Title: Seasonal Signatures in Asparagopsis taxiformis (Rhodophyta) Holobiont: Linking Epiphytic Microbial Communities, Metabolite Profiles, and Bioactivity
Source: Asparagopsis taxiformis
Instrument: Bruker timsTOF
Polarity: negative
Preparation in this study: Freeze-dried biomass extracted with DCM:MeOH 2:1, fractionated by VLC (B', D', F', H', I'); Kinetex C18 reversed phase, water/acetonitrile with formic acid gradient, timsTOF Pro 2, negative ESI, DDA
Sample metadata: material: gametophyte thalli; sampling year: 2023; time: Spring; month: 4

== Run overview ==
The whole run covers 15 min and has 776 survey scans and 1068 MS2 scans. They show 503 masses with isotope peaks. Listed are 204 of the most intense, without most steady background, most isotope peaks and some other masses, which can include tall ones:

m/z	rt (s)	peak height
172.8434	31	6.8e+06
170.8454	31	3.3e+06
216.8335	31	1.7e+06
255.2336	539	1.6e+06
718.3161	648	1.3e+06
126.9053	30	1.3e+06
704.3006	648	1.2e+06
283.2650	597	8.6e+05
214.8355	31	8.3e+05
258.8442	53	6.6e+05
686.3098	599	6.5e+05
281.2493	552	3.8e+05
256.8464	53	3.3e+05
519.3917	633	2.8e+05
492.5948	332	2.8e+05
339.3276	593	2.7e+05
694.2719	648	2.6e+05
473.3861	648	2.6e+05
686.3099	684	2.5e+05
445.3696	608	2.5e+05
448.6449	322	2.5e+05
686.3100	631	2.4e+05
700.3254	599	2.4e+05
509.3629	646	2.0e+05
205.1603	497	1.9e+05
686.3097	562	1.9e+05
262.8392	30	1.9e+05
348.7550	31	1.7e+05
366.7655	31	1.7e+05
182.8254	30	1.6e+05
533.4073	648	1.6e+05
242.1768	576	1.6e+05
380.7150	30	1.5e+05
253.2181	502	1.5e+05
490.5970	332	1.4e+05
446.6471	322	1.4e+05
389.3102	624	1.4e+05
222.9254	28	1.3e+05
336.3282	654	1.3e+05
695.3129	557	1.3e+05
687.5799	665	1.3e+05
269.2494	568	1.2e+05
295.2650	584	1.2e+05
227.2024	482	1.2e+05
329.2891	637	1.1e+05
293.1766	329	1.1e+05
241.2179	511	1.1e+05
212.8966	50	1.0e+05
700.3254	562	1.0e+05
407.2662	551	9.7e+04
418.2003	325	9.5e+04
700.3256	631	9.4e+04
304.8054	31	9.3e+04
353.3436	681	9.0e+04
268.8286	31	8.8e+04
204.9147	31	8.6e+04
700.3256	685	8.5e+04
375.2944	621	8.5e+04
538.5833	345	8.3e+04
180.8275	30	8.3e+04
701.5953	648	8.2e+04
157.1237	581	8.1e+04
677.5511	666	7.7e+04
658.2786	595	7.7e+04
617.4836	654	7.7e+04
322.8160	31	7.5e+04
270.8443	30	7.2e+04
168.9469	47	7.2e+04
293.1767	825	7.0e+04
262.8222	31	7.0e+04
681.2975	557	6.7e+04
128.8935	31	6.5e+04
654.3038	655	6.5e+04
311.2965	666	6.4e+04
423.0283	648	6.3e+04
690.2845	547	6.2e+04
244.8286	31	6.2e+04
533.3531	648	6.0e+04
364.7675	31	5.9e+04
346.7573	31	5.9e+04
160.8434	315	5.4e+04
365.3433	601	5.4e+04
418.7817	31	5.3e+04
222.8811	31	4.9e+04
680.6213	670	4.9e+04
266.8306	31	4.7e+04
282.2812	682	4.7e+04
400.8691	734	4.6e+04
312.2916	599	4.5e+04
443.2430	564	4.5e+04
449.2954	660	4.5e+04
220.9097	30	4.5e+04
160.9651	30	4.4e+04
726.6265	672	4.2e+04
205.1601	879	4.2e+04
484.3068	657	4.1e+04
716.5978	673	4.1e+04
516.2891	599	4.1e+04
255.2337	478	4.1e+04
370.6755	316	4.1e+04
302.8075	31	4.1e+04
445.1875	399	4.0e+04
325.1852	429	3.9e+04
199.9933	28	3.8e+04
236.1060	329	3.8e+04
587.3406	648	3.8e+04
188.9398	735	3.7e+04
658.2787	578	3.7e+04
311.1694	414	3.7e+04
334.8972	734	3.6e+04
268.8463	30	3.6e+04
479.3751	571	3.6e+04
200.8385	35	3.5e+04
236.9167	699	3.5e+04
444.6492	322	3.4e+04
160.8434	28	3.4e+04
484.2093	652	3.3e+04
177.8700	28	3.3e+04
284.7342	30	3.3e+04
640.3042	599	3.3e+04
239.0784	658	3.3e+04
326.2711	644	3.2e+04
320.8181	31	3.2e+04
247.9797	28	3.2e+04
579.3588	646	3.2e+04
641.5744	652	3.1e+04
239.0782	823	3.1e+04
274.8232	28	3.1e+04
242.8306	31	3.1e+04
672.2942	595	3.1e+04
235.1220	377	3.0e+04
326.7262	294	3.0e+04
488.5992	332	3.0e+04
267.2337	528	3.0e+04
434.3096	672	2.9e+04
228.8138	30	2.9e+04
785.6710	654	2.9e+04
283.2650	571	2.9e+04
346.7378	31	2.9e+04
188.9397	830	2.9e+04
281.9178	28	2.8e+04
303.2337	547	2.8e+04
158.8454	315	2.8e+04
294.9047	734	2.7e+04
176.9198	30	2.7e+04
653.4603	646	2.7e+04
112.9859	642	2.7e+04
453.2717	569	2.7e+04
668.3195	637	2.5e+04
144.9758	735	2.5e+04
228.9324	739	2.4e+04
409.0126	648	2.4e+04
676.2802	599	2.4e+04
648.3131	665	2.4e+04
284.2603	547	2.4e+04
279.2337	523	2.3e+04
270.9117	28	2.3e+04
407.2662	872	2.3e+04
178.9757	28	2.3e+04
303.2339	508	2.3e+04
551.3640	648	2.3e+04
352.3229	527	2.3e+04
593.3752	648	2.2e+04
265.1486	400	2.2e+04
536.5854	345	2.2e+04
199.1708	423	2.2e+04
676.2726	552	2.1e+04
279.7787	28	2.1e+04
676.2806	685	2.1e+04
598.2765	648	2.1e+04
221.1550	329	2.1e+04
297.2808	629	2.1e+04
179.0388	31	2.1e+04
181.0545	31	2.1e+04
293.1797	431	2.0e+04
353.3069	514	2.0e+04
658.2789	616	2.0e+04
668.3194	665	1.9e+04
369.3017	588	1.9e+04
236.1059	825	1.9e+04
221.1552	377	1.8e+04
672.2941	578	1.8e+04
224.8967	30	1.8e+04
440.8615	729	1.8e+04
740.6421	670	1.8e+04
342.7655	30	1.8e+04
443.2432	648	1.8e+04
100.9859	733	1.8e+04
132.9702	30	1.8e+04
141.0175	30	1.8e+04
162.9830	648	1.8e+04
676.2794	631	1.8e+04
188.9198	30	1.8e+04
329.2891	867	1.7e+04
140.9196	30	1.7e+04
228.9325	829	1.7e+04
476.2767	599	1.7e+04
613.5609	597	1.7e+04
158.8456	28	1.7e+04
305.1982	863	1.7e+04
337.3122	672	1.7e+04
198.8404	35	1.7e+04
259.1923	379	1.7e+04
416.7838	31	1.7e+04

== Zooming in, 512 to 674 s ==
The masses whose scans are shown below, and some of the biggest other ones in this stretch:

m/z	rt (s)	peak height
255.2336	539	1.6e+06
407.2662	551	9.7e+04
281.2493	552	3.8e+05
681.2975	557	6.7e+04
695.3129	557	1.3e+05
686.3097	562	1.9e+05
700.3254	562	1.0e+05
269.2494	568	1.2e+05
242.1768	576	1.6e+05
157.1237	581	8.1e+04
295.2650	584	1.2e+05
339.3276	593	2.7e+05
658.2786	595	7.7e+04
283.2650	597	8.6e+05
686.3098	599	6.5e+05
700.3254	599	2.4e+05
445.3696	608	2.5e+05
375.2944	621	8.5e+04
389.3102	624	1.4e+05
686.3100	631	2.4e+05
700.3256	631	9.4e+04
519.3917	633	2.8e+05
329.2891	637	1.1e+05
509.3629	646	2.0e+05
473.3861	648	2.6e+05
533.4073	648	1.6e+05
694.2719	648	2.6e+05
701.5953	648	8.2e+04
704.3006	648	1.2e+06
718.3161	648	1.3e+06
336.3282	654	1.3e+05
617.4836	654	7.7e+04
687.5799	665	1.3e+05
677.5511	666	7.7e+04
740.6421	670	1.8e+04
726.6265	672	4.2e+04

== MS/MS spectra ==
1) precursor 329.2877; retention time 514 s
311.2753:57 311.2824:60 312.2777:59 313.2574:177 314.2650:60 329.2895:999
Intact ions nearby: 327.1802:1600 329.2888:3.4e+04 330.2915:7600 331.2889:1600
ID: Tentative composition C20H41OS-. This scan alone may not settle the call.
Peak assignments: 329.2895 = C20H41OS- precursor; 313.2574 = C19H37OS- loss of CH4

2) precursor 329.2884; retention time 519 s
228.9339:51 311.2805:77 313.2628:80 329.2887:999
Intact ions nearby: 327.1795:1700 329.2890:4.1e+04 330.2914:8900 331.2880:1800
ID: Tentative composition C20H41OS-. This scan alone may not settle the call.

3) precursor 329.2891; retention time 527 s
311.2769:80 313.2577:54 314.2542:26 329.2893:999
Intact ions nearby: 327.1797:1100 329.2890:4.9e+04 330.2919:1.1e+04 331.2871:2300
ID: Tentative composition C20H41OS-. This scan alone may not settle the call.
Peak assignments: 329.2893 = C20H41OS- precursor; 313.2577 = C19H37OS- loss of CH4; 311.2769 = C20H39S- loss of H2O

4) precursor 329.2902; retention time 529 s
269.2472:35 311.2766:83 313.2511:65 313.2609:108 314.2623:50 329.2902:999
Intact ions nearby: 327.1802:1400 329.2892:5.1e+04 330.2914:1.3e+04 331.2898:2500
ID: Tentative composition C20H41OS-. This scan alone may not settle the call.

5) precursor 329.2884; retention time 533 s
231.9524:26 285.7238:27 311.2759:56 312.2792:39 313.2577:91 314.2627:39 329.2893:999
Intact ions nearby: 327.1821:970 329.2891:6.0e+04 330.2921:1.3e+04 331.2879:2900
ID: Tentative composition C20H41OS-. This scan alone may not settle the call.

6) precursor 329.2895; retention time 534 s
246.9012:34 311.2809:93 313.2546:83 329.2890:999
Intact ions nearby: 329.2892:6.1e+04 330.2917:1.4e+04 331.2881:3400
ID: Tentative composition C20H41OS-. This scan alone may not settle the call.

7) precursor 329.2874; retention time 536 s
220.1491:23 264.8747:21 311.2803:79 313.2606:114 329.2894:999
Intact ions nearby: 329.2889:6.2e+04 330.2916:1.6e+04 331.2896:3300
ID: Tentative composition C20H41OS-. This scan alone may not settle the call.

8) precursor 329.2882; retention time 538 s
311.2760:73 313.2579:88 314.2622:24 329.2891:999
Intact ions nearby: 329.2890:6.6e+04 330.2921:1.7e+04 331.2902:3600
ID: Tentative composition C20H41OS-. This scan alone may not settle the call.

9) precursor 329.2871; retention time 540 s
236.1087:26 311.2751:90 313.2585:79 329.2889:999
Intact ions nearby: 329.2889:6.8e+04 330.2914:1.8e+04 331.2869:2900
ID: Tentative composition C20H41OS-. This scan alone may not settle the call.

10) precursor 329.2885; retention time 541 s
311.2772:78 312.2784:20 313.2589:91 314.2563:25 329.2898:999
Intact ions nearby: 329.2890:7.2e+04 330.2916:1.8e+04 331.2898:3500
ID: Tentative composition C20H41OS-. This scan alone may not settle the call.

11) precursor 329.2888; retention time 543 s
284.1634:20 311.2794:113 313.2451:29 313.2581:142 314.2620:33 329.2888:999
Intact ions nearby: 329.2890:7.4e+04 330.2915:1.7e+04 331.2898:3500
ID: Tentative composition C20H41OS-. This scan alone may not settle the call.

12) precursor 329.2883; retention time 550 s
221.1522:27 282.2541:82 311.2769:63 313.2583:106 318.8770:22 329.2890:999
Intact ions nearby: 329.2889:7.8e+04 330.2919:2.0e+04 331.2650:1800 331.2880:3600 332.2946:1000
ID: Tentative composition C20H41OS-. This scan alone may not settle the call.
Peak assignments: 329.2890 = C20H41OS- precursor; 313.2583 = C19H37OS- loss of CH4; 311.2769 = C20H39S- loss of H2O

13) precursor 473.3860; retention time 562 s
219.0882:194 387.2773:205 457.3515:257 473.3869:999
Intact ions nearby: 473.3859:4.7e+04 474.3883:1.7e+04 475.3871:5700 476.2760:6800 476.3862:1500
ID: Tentative composition C27H53O6-. This ion alone may not settle the call.

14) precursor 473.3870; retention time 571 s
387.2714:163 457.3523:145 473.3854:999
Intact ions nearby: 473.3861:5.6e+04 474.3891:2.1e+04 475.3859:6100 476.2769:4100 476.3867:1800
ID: Tentative composition C27H53O6-. This ion alone may not settle the call.

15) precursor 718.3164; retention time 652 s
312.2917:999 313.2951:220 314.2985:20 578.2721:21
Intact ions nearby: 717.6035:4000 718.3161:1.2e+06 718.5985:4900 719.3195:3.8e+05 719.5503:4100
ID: C37H42F2N7O6- fits the precursor's mass; [M-H]- of C37H43F2N7O6. Structure not assigned.

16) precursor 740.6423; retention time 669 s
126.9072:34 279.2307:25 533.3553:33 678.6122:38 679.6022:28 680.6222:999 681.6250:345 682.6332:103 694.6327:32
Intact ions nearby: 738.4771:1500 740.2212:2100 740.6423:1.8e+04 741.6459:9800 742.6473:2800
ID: [M+CH3COO]- of Cer 42:1;O4, C42H83NO5.
Peak assignments: 682.6332 = C42H84NO5- loss of C2H2O2; 680.6222 = C42H82NO5- loss of C2H4O2

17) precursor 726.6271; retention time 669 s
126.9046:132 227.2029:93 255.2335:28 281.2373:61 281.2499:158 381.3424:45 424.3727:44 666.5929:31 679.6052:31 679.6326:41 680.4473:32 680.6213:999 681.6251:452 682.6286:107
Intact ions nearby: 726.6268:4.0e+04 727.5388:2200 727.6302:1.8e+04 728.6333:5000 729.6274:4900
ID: Appears at about the same time as scan 16, and together they fit one molecule, C42H83NO5, as [M+CH3COO]- there and [M+HCOO]- here. That would make the ion C43H84NO7-.
Peak assignments: 680.6213 = C42H82NO5- loss of CH2O2; 281.2499 = C18H33O2-

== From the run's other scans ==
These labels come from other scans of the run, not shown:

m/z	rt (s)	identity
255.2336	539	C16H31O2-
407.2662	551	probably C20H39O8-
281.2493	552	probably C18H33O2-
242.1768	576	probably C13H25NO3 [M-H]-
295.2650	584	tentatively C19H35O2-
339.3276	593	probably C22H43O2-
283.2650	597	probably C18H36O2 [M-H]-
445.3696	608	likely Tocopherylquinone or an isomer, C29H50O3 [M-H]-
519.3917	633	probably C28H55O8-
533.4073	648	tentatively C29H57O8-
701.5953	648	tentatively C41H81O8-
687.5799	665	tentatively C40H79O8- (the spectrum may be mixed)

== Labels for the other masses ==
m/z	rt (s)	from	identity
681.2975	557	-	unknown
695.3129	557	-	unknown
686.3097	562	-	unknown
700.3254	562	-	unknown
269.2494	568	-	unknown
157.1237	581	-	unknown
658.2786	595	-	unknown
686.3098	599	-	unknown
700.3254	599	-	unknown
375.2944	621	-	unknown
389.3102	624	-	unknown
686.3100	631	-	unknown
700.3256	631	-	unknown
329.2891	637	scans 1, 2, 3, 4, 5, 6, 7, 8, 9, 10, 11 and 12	tentatively C20H41OS-
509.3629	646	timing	probably [M+Cl]- of the molecule that gives 533.4073 (tentatively C27H54O6)
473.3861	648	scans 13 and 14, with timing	probably [M-H]- of the molecule that gives 533.4073 (tentatively C27H54O6)
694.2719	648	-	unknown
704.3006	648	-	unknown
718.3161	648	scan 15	probably C37H43F2N7O6 [M-H]-
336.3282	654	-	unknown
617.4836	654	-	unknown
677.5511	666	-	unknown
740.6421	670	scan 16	Cer 42:1;O4, C42H83NO5 [M+CH3COO]-
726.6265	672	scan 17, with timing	probably [M+HCOO]- of the molecule that gives 740.6421 (Cer 42:1;O4)

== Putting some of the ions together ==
- At 648 s, 3 masses probably come from one molecule, C27H54O6: 533.4073 [M+CH3COO]-, 473.3861 [M-H]- and 509.3629 [M+Cl]-.
- At 670 s, 2 masses probably come from one molecule, Cer 42:1;O4 (C42H83NO5): 740.6421 [M+CH3COO]- and 726.6265 [M+HCOO]-.